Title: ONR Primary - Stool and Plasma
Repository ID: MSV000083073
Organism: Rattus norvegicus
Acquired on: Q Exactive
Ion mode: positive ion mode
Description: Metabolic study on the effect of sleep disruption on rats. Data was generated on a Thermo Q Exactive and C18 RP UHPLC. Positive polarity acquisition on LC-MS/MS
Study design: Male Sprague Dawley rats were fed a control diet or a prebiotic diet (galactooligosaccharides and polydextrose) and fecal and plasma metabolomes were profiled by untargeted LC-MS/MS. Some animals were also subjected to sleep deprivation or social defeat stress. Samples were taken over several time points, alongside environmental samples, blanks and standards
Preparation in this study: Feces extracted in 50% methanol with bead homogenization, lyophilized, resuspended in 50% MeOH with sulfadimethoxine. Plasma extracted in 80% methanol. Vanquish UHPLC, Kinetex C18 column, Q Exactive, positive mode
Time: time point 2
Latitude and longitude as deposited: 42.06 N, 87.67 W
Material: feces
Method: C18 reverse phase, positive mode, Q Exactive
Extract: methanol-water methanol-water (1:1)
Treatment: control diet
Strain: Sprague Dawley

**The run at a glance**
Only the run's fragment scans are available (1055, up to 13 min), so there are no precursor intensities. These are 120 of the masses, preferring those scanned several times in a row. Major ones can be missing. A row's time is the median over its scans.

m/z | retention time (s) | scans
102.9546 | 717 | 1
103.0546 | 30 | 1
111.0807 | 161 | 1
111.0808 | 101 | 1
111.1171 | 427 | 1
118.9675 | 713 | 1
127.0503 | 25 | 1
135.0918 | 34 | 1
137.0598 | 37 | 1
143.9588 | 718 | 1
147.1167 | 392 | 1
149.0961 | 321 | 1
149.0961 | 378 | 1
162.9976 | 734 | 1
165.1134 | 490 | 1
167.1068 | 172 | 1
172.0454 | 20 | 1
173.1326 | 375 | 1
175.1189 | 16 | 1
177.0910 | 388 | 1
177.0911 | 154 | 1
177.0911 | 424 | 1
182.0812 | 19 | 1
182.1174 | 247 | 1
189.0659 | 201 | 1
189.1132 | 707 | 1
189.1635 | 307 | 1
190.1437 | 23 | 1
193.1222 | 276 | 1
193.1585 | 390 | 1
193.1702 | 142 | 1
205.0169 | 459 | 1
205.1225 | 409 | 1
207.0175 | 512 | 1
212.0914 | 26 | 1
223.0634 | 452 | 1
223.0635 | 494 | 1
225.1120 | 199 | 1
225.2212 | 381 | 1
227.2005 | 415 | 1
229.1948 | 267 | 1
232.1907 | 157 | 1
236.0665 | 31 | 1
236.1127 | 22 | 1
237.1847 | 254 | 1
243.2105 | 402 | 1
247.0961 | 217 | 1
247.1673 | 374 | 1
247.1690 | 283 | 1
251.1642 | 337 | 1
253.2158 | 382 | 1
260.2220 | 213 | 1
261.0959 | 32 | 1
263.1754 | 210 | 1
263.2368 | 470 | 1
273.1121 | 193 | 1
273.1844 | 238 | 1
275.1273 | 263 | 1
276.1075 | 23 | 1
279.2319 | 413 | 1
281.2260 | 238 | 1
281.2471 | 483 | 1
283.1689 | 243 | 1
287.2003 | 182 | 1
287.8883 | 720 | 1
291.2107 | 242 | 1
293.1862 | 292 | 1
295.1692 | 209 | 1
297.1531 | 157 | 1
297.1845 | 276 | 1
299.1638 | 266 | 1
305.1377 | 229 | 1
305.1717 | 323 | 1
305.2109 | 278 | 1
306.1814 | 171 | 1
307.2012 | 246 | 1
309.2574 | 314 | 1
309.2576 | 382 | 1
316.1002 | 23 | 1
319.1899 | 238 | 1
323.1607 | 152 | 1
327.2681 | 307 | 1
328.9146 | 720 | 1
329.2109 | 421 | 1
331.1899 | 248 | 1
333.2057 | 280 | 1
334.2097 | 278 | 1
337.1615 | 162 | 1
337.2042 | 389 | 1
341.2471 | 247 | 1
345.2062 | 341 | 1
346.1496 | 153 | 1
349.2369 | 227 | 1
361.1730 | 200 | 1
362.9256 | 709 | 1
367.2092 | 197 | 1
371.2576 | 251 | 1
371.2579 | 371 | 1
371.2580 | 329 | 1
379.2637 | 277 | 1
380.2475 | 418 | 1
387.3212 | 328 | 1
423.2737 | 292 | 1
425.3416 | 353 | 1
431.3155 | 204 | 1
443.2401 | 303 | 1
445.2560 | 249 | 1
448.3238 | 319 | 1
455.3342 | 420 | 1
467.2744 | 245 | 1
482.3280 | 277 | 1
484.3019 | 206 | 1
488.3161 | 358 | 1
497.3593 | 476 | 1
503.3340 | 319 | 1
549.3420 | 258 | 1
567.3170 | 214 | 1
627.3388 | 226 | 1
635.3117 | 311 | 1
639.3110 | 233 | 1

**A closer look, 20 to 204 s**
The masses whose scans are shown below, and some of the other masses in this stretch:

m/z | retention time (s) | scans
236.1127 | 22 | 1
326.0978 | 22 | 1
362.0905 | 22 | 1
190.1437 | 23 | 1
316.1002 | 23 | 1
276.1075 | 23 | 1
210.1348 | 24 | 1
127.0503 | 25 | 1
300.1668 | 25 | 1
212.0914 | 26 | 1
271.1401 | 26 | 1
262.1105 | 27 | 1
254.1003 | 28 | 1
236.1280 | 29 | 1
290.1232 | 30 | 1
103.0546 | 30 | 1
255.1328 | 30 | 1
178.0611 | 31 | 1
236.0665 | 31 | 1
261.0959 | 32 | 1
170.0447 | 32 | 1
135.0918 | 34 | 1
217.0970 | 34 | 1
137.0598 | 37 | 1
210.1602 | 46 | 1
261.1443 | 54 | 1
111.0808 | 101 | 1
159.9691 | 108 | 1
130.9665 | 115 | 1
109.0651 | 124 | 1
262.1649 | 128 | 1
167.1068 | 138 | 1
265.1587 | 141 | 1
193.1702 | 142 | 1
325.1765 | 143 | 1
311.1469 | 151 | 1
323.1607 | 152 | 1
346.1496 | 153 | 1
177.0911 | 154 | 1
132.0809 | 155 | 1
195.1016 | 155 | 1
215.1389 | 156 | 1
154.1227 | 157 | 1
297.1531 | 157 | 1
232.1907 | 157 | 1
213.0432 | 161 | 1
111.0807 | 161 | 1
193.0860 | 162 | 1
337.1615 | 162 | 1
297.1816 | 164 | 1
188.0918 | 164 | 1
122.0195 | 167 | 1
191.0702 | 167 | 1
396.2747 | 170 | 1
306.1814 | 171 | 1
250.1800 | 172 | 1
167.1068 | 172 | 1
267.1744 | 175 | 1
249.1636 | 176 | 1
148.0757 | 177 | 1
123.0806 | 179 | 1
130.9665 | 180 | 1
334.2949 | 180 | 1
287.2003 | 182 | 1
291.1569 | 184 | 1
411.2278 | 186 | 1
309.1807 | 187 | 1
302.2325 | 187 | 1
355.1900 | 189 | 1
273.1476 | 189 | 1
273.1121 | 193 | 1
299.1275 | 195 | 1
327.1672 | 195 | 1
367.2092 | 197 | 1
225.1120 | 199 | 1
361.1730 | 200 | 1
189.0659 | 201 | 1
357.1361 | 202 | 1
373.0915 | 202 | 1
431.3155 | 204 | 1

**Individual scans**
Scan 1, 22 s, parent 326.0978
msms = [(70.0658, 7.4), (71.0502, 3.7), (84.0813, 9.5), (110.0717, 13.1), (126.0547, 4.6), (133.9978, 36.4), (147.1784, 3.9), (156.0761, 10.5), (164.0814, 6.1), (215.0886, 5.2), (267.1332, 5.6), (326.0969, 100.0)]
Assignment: Fragments with one fitting formula: 126.0547 C6H8NO2+, 110.0717 C5H8N3+, 84.0813 C5H10N+, 70.0658 C4H8N+. No formula scored well. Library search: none.

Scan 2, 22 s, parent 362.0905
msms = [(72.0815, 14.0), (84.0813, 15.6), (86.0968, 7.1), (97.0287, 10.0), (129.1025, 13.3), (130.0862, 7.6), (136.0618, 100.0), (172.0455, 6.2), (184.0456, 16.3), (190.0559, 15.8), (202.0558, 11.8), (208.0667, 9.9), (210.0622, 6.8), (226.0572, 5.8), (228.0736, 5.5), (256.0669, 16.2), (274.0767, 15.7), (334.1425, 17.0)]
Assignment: Fragments with one fitting formula: 136.0618 C5H6N5+, 130.0862 C6H12NO2+, 129.1025 C6H13N2O+, 97.0287 C5H5O2+, 86.0968 C5H12N+, 84.0813 C5H10N+. No formula scored well. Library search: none.

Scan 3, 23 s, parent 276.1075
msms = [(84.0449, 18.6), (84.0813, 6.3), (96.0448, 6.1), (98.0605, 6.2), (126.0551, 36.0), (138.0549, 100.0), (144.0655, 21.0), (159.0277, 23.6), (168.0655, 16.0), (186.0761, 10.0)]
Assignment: The ion is C11H18NO7+. Estimated probability 1.00. Likely class: Organooxygen compounds.
Annotated peaks: m/z 84.0449 C4H6NO+; m/z 84.0813 C5H10N+; m/z 96.0448 C5H6NO+; m/z 98.0605 C5H8NO+; m/z 126.0551 C6H8NO2+; m/z 138.0549 C7H8NO2+; m/z 144.0655 C6H10NO3+; m/z 168.0655 C8H10NO3+; m/z 186.0761 C8H12NO4+

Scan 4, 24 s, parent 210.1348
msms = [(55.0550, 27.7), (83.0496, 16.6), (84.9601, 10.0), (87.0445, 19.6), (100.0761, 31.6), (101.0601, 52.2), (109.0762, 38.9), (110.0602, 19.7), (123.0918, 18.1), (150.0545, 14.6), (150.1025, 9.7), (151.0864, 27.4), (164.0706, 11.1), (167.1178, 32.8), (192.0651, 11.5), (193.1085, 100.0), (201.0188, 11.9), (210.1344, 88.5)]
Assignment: Likely formula C9H15N5O ([M+H]+, ion C9H16N5O+). Estimated probability 0.84.
Annotated peaks: m/z 55.0550 C4H7+; m/z 83.0496 C5H7O+; m/z 100.0761 C5H10NO+; m/z 109.0762 C6H9N2+; m/z 110.0602 C6H8NO+; m/z 123.0918 C7H11N2+; m/z 150.0545 C6H6N4O+•; m/z 150.1025 C8H12N3+; m/z 151.0864 C8H11N2O+; m/z 193.1085 C9H13N4O+; m/z 210.1344 precursor
Ranked candidates for C9H15N5O [M+H]+: minoxidil, N=c1nc(N2CCCCC2)cc(N)n1O, p=0.36; something else, p=0.64

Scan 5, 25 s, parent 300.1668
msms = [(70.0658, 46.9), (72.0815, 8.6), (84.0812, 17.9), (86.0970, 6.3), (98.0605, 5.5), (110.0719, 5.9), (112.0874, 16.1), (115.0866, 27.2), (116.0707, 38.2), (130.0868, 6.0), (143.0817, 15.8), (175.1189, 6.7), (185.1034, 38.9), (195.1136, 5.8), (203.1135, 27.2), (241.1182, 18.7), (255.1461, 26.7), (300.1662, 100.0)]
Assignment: Likely formula C12H21N5O4 ([M+H]+, ion C12H22N5O4+). Estimated probability 0.97.
Annotated peaks: m/z 70.0658 C4H8N+; m/z 72.0815 C4H10N+; m/z 84.0812 C5H10N+; m/z 86.0970 C5H12N+; m/z 98.0605 C5H8NO+; m/z 110.0719 C5H8N3+; m/z 112.0874 C5H10N3+; m/z 115.0866 C5H11N2O+; m/z 116.0707 C5H10NO2+; m/z 130.0868 C6H12NO2+; m/z 143.0817 C6H11N2O2+; m/z 175.1189 C6H15N4O2+; m/z 185.1034 C7H13N4O2+; m/z 195.1136 C10H15N2O2+; m/z 203.1135 C7H15N4O3+; m/z 241.1182 C11H17N2O4+; m/z 255.1461 C11H19N4O3+; m/z 300.1662 precursor
Ranked candidates for C12H21N5O4 [M+H]+: N=C(N)NCCCC(NC=O)C(=O)N1CCCC1C(=O)O (in silico), p=0.15; something else, p=0.85

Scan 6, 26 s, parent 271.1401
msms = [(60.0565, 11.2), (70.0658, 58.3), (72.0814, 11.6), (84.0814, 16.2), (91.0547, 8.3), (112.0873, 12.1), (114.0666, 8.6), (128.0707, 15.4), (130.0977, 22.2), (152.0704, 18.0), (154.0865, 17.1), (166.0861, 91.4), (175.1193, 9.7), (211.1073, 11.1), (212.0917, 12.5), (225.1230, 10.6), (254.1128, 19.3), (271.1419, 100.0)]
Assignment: The ion is C11H19N4O4+. Estimated probability 0.99. Likely class: Carboxylic acids and derivatives.
Annotated peaks: m/z 70.0658 C4H8N+; m/z 72.0814 C4H10N+; m/z 84.0814 C5H10N+; m/z 91.0547 C7H7+; m/z 112.0873 C5H10N3+; m/z 114.0666 C4H8N3O+; m/z 128.0707 C6H10NO2+; m/z 130.0977 C5H12N3O+; m/z 152.0704 C8H10NO2+; m/z 154.0865 C8H12NO2+; m/z 166.0861 C9H12NO2+; m/z 175.1193 C6H15N4O2+; m/z 211.1073 C10H15N2O3+; m/z 212.0917 C10H14NO4+; m/z 271.1419 precursor

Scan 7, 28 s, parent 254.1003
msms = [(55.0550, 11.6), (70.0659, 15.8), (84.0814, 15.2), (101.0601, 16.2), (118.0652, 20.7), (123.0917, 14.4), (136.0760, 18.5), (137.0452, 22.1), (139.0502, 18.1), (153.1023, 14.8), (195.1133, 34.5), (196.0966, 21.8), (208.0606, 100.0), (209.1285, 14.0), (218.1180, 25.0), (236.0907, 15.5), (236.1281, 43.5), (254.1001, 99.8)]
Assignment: The ion is C10H17NNaO5+. Another ion of the same compound would help confirm this.

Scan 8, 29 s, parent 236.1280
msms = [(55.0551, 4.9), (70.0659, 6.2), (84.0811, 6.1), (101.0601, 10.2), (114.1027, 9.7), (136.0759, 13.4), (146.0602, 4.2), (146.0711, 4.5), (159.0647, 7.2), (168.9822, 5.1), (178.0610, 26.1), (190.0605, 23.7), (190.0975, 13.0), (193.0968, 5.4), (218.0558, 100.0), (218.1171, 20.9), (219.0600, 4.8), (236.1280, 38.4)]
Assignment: Tentative composition C13H18NO3+. Another ion of the same compound would help confirm this.

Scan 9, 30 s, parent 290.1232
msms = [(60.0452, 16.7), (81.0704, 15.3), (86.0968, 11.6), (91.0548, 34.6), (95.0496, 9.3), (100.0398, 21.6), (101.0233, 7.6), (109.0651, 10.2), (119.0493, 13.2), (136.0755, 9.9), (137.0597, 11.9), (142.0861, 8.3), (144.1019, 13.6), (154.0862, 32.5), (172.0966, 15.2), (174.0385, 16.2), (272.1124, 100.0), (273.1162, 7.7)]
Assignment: Likely formula C12H19NO7 ([M+H]+, ion C12H20NO7+). Estimated probability 0.98.
Annotated peaks: m/z 60.0452 C2H6NO+; m/z 81.0704 C6H9+; m/z 86.0968 C5H12N+; m/z 91.0548 C7H7+; m/z 95.0496 C6H7O+; m/z 100.0398 C4H6NO2+; m/z 101.0233 C4H5O3+; m/z 109.0651 C7H9O+; m/z 119.0493 C8H7O+; m/z 136.0755 C8H10NO+; m/z 137.0597 C8H9O2+; m/z 142.0861 C7H12NO2+; m/z 144.1019 C7H14NO2+; m/z 154.0862 C8H12NO2+; m/z 172.0966 C8H14NO3+; m/z 272.1124 C12H18NO6+

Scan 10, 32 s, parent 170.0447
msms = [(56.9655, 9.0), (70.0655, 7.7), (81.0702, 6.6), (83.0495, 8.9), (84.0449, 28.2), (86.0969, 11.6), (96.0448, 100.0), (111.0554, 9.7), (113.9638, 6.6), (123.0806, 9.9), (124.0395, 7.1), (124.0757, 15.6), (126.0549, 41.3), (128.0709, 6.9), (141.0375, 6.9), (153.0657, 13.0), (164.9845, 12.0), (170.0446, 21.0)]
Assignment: The ion is C7H8NO4+. Estimated probability 1.00.
Annotated peaks: m/z 70.0655 C4H8N+; m/z 83.0495 C5H7O+; m/z 84.0449 C4H6NO+; m/z 96.0448 C5H6NO+; m/z 124.0395 C6H6NO2+; m/z 126.0549 C6H8NO2+; m/z 170.0446 precursor

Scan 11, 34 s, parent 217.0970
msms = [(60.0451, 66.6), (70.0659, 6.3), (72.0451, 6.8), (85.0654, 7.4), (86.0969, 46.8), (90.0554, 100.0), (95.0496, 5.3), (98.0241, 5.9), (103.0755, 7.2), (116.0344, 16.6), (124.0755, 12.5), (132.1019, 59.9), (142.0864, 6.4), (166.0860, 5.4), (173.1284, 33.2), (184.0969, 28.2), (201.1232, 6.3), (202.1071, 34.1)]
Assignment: Tentative composition C12H13N2O2+. This scan alone may not settle the call.

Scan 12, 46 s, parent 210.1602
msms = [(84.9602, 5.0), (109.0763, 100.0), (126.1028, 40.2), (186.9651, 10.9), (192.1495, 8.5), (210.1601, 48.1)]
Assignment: Likely formula C11H19N3O ([M+H]+, ion C11H20N3O+). Estimated probability 0.99. Likely class: Fatty Acyls.
Annotated peaks: m/z 109.0763 C6H9N2+; m/z 126.1028 C6H12N3+; m/z 192.1495 C11H18N3+; m/z 210.1601 precursor

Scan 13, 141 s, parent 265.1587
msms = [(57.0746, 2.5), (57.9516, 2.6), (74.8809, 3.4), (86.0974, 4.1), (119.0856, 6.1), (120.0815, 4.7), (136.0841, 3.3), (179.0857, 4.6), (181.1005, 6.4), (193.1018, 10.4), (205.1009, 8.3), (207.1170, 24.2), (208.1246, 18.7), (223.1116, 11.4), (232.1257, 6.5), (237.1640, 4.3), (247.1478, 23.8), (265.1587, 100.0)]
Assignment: The ion is best explained as C19H21O+.
Annotated peaks: m/z 119.0856 C9H11+; m/z 179.0857 C14H11+; m/z 181.1005 C14H13+; m/z 193.1018 C15H13+; m/z 205.1009 C16H13+; m/z 207.1170 C16H15+; m/z 208.1246 C16H16+•; m/z 223.1116 C16H15O+; m/z 232.1257 C18H16+•; m/z 237.1640 C18H21+; m/z 247.1478 C19H19+; m/z 265.1587 precursor

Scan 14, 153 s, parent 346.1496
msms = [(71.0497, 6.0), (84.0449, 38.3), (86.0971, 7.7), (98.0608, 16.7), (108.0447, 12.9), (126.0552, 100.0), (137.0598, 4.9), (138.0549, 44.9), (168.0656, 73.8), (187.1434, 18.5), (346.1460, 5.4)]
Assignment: Tentative composition C15H24NO8+. Another ion of the same compound would help confirm this. Estimated probability 0.77.
Annotated peaks: m/z 71.0497 C4H7O+; m/z 137.0598 C8H9O2+; m/z 168.0656 C8H10NO3+

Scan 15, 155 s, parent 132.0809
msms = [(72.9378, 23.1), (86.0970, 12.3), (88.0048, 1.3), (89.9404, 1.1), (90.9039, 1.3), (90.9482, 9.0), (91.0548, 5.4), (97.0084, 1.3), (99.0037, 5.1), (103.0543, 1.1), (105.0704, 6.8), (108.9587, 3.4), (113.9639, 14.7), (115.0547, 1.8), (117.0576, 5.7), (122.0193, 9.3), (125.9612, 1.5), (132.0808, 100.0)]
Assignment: Tentative composition C9H10N+.

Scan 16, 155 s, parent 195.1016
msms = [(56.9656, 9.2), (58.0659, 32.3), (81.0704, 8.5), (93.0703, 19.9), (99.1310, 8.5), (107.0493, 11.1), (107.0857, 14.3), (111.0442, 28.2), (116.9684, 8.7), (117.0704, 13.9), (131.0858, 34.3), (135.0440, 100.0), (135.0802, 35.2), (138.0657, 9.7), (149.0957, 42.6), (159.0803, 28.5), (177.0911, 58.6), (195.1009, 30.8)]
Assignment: Likely formula C11H14O3 ([M+H]+, ion C11H15O3+). Estimated probability 0.71.
Annotated peaks: m/z 81.0704 C6H9+; m/z 93.0703 C7H9+; m/z 107.0493 C7H7O+; m/z 107.0857 C8H11+; m/z 111.0442 C6H7O2+; m/z 117.0704 C9H9+; m/z 131.0858 C10H11+; m/z 135.0440 C8H7O2+; m/z 135.0802 C9H11O+; m/z 149.0957 C10H13O+; m/z 159.0803 C11H11O+; m/z 177.0911 C11H13O2+; m/z 195.1009 precursor

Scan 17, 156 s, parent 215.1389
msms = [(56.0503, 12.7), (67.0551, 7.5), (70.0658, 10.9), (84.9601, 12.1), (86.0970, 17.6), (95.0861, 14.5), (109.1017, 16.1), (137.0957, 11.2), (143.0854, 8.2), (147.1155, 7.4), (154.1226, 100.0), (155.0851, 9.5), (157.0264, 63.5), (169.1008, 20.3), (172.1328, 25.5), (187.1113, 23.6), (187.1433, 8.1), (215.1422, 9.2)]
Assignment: Likely formula C10H18N2O3 ([M+H]+, ion C10H19N2O3+). Estimated probability 0.88.
Annotated peaks: m/z 56.0503 C3H6N+; m/z 67.0551 C5H7+; m/z 70.0658 C4H8N+; m/z 86.0970 C5H12N+; m/z 95.0861 C7H11+; m/z 109.1017 C8H13+; m/z 137.0957 C9H13O+; m/z 154.1226 C9H16NO+; m/z 172.1328 C9H18NO2+
Ranked candidates for C10H18N2O3 [M+H]+: Dethiobiotin, CC1NC(=O)NC1CCCCCC(=O)O, p=0.15; CC(C)CC1NC(=O)C(C(C)O)NC1=O, p=0.05; something else, p=0.80

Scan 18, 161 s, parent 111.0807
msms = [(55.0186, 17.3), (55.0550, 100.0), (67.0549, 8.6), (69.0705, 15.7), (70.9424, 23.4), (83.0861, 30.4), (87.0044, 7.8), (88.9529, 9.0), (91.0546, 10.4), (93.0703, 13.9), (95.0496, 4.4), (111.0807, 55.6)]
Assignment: The ion is C7H11O+. Estimated probability 0.98.
Annotated peaks: m/z 55.0186 C3H3O+; m/z 55.0550 C4H7+; m/z 67.0549 C5H7+; m/z 69.0705 C5H9+; m/z 83.0861 C6H11+; m/z 93.0703 C7H9+; m/z 95.0496 C6H7O+; m/z 111.0807 precursor

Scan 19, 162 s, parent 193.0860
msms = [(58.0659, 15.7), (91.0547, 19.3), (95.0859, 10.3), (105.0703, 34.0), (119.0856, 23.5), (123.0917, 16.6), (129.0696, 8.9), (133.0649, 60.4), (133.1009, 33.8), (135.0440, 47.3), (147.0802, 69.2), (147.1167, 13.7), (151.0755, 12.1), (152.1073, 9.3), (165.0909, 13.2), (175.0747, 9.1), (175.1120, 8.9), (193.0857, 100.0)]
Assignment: The ion is C11H13O3+. Estimated probability 1.00.
Annotated peaks: m/z 91.0547 C7H7+; m/z 95.0859 C7H11+; m/z 105.0703 C8H9+; m/z 119.0856 C9H11+; m/z 129.0696 C10H9+; m/z 133.0649 C9H9O+; m/z 135.0440 C8H7O2+; m/z 147.0802 C10H11O+; m/z 151.0755 C9H11O2+; m/z 165.0909 C10H13O2+; m/z 175.0747 C11H11O2+; m/z 193.0857 precursor

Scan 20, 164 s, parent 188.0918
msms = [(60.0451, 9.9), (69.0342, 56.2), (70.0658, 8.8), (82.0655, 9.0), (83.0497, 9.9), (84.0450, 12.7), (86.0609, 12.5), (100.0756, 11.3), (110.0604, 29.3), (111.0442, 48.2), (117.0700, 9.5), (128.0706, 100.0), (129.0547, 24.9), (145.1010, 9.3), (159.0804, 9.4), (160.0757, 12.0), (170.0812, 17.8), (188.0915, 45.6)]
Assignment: The ion is C8H14NO4+. Estimated probability 1.00.
Annotated peaks: m/z 60.0451 C2H6NO+; m/z 69.0342 C4H5O+; m/z 70.0658 C4H8N+; m/z 82.0655 C5H8N+; m/z 83.0497 C5H7O+; m/z 84.0450 C4H6NO+; m/z 86.0609 C4H8NO+; m/z 100.0756 C5H10NO+; m/z 110.0604 C6H8NO+; m/z 111.0442 C6H7O2+; m/z 128.0706 C6H10NO2+; m/z 129.0547 C6H9O3+; m/z 170.0812 C8H12NO3+; m/z 188.0915 precursor

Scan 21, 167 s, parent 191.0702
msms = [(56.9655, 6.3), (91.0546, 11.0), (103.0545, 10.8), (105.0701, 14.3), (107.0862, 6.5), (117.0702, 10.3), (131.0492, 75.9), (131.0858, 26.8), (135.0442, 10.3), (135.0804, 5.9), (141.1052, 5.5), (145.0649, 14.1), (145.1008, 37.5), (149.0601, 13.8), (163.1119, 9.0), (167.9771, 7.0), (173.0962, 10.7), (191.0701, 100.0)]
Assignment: The ion is C11H11O3+. Estimated probability 1.00.
Annotated peaks: m/z 91.0546 C7H7+; m/z 103.0545 C8H7+; m/z 105.0701 C8H9+; m/z 107.0862 C8H11+; m/z 117.0702 C9H9+; m/z 131.0492 C9H7O+; m/z 135.0442 C8H7O2+; m/z 135.0804 C9H11O+; m/z 145.0649 C10H9O+; m/z 149.0601 C9H9O2+; m/z 191.0701 precursor
Ranked candidates for C11H12O4 [M+H-H2O]+: 5-(3,4-Dihydroxybenzyl)-4,5-dihydrofuran-2(3H)-one, O=C1CCC(Cc2ccc(O)c(O)c2)O1, p=0.22; 3-phenylpentanedioic acid, O=C(O)CC(CC(=O)O)c1ccccc1, p=0.05; something else, p=0.73

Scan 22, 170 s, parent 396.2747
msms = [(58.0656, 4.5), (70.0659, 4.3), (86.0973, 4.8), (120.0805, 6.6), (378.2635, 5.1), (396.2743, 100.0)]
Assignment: The ion is C22H38NO5+. Estimated probability 0.96.
Annotated peaks: m/z 58.0656 C3H8N+; m/z 70.0659 C4H8N+; m/z 86.0973 C5H12N+; m/z 120.0805 C8H10N+; m/z 378.2635 C22H36NO4+; m/z 396.2743 precursor

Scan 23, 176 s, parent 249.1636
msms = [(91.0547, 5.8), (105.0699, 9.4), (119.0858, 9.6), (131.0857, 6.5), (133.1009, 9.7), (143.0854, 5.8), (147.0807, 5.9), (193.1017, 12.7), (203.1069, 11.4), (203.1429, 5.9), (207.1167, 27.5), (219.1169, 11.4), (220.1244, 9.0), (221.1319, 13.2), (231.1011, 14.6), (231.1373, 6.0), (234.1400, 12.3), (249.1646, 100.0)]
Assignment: The ion is C19H21+. Estimated probability 0.94.
Annotated peaks: m/z 91.0547 C7H7+; m/z 105.0699 C8H9+; m/z 119.0858 C9H11+; m/z 131.0857 C10H11+; m/z 133.1009 C10H13+; m/z 143.0854 C11H11+; m/z 193.1017 C15H13+; m/z 207.1167 C16H15+; m/z 219.1169 C17H15+; m/z 220.1244 C17H16+•; m/z 221.1319 C17H17+; m/z 234.1400 C18H18+•; m/z 249.1646 precursor

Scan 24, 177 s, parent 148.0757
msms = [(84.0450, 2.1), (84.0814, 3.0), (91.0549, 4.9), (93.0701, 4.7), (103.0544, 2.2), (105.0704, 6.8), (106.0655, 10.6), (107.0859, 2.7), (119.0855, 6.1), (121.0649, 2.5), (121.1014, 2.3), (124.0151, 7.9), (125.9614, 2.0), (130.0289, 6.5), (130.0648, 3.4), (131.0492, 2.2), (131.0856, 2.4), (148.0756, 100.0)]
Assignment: The ion is C9H10NO+. Estimated probability 0.98.
Annotated peaks: m/z 84.0450 C4H6NO+; m/z 91.0549 C7H7+; m/z 93.0701 C7H9+; m/z 103.0544 C8H7+; m/z 105.0704 C8H9+; m/z 106.0655 C7H8N+; m/z 121.0649 C8H9O+; m/z 130.0648 C9H8N+; m/z 131.0492 C9H7O+; m/z 148.0756 precursor
Ranked candidates for C9H9NO [M+H]+: O=C1CCc2ccccc2N1, p=0.13; 2,3-dihydro-1H-quinolin-4-one, O=C1CCNc2ccccc21, p=0.04; Indole-3-carbinol, OCc1c[nH]c2ccccc12, p=0.04; something else, p=0.79

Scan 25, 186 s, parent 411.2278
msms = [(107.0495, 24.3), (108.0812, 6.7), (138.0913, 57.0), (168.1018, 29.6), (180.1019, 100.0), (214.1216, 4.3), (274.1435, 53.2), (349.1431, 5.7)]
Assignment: Likely formula C24H30N2O4 ([M+H]+, ion C24H31N2O4+). Estimated probability 0.89.
Annotated peaks: m/z 107.0495 C7H7O+; m/z 108.0812 C7H10N+; m/z 138.0913 C8H12NO+; m/z 168.1018 C9H14NO2+; m/z 180.1019 C10H14NO2+; m/z 274.1435 C16H20NO3+

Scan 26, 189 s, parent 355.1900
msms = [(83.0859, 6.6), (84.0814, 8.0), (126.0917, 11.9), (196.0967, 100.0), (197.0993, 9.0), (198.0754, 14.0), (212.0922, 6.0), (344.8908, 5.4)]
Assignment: Fragments with one fitting formula: 126.0917 C7H12NO+, 84.0814 C5H10N+, 83.0859 C6H11+. No formula scored well. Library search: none.

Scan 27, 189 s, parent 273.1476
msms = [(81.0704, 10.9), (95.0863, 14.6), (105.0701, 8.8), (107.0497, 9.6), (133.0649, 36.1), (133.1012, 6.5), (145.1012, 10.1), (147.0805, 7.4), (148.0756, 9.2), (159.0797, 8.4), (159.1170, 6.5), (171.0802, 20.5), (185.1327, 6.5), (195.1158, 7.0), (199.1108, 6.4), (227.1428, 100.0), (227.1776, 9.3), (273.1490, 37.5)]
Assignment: The ion is C17H21O3+. Estimated probability 0.93.
Annotated peaks: m/z 81.0704 C6H9+; m/z 95.0863 C7H11+; m/z 105.0701 C8H9+; m/z 107.0497 C7H7O+; m/z 133.0649 C9H9O+; m/z 133.1012 C10H13+; m/z 145.1012 C11H13+; m/z 147.0805 C10H11O+; m/z 159.1170 C12H15+; m/z 171.0802 C12H11O+; m/z 185.1327 C14H17+; m/z 227.1428 C16H19O+; m/z 273.1490 precursor
Ranked candidates for C17H20O3 [M+H]+: CC1(C(=O)O)CCCC2(C)c3ccccc3C(=O)CC12, p=0.44; CC12CCC3c4ccc(O)cc4CCC3C1COC2=O, p=0.08; CC12CCCC3(C)C4=CC(=O)CCC4=CC(OC1=O)C23 (in silico), p=0.03; something else, p=0.45

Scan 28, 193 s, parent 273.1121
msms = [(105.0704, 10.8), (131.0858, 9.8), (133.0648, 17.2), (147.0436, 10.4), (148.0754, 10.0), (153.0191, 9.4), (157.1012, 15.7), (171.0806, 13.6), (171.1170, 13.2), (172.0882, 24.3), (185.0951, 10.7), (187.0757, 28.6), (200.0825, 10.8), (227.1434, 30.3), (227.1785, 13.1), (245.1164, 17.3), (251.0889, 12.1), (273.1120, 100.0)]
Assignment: The ion is C16H17O4+. This scan alone may not settle the call. Estimated probability 0.94.
Annotated peaks: m/z 105.0704 C8H9+; m/z 131.0858 C10H11+; m/z 133.0648 C9H9O+; m/z 147.0436 C9H7O2+; m/z 153.0191 C7H5O4+; m/z 157.1012 C12H13+; m/z 171.0806 C12H11O+; m/z 171.1170 C13H15+; m/z 172.0882 C12H12O+•; m/z 187.0757 C12H11O2+; m/z 200.0825 C13H12O2+•; m/z 273.1120 precursor

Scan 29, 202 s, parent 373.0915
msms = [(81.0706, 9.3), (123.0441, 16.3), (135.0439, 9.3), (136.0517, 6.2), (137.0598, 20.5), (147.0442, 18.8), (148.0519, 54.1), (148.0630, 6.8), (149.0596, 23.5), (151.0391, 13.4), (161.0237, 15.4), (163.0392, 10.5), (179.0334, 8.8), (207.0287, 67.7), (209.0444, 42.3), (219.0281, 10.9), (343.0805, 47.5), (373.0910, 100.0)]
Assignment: Likely formula C19H16O8 ([M+H]+, ion C19H17O8+). Estimated probability 0.99. Likely class: Coumarinolignans.
Annotated peaks: m/z 81.0706 C6H9+; m/z 123.0441 C7H7O2+; m/z 135.0439 C8H7O2+; m/z 137.0598 C8H9O2+; m/z 147.0442 C9H7O2+; m/z 148.0519 C9H8O2+•; m/z 149.0596 C9H9O2+; m/z 151.0391 C8H7O3+; m/z 161.0237 C9H5O3+; m/z 163.0392 C9H7O3+; m/z 179.0334 C9H7O4+; m/z 207.0287 C10H7O5+; m/z 209.0444 C10H9O5+; m/z 373.0910 precursor
Ranked candidates for C19H16O8 [M+H]+: COc1c2c(cc3ccc(=O)oc13)OC(c1ccc(O)c(O)c1)C(CO)O2, p=0.14; COc1cc2ccc(=O)oc2c2c1OC(c1ccc(O)c(O)c1)C(CO)O2 (in silico), p=0.05; COc1cc2ccc(=O)oc2c2c1OC(CO)C(c1ccc(O)c(O)c1)O2 (in silico), p=0.03; something else, p=0.78

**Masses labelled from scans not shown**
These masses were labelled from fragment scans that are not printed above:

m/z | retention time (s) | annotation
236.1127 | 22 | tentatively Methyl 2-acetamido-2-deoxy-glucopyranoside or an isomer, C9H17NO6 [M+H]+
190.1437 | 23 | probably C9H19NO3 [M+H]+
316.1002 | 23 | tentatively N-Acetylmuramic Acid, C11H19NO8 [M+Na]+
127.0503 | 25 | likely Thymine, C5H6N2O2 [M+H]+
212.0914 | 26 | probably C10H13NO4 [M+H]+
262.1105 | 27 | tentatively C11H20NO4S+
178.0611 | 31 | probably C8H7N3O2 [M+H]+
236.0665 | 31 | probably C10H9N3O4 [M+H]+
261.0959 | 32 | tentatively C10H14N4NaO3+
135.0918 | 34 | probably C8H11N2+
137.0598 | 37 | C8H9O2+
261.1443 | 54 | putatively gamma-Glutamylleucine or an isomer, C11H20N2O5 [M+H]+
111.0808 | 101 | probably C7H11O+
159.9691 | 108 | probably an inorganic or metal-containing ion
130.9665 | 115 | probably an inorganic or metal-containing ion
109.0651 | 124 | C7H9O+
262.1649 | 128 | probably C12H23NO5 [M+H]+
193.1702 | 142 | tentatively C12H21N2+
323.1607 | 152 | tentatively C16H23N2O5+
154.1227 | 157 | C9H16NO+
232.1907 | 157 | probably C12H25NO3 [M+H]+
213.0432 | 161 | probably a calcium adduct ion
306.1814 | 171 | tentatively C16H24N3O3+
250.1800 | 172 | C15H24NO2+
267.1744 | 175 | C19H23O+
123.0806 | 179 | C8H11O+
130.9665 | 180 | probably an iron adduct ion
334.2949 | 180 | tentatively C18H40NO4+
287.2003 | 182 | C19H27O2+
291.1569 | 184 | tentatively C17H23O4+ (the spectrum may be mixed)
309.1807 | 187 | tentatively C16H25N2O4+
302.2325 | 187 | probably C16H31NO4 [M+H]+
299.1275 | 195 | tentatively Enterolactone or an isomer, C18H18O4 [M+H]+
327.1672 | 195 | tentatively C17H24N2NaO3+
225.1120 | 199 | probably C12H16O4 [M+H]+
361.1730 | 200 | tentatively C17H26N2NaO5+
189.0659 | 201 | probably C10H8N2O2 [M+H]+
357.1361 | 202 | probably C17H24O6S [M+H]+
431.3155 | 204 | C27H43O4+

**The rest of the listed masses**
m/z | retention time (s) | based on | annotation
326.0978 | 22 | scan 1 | no label
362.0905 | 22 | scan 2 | no label
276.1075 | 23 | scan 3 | C11H18NO7+
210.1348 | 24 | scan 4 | probably C9H15N5O [M+H]+
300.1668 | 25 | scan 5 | probably C12H21N5O4 [M+H]+
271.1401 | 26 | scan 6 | C11H19N4O4+
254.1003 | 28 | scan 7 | probably C10H17NNaO5+
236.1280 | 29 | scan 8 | tentatively C13H18NO3+
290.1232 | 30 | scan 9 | probably C12H19NO7 [M+H]+
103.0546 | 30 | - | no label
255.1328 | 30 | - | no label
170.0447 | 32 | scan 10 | C7H8NO4+
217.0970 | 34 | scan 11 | tentatively C12H13N2O2+
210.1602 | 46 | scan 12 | probably C11H19N3O [M+H]+
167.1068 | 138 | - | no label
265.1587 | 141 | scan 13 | C19H21O+
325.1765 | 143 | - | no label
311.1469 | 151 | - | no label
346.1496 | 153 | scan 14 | tentatively C15H24NO8+
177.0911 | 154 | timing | probably [M+H-H2O]+ of the molecule that gives 195.1016 (C11H14O3)
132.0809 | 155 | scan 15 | tentatively C9H10N+
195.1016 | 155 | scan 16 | probably C11H14O3 [M+H]+
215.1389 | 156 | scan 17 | probably C10H18N2O3 [M+H]+
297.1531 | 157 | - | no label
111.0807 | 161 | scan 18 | C7H11O+
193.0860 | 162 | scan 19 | C11H13O3+
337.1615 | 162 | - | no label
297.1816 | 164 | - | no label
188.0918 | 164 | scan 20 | C8H14NO4+
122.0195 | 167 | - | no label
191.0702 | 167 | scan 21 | C11H11O3+
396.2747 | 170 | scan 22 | C22H38NO5+
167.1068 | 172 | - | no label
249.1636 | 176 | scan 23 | C19H21+
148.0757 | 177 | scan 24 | C9H10NO+
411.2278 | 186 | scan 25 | probably C24H30N2O4 [M+H]+
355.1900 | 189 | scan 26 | no label
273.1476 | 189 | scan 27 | C17H21O3+
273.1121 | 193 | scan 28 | probably C16H17O4+
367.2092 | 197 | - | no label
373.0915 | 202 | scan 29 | probably C19H16O8 [M+H]+

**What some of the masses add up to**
- At 155 s, 2 masses probably come from one molecule, C11H14O3: 195.1016 [M+H]+ and 177.0911 [M+H-H2O]+.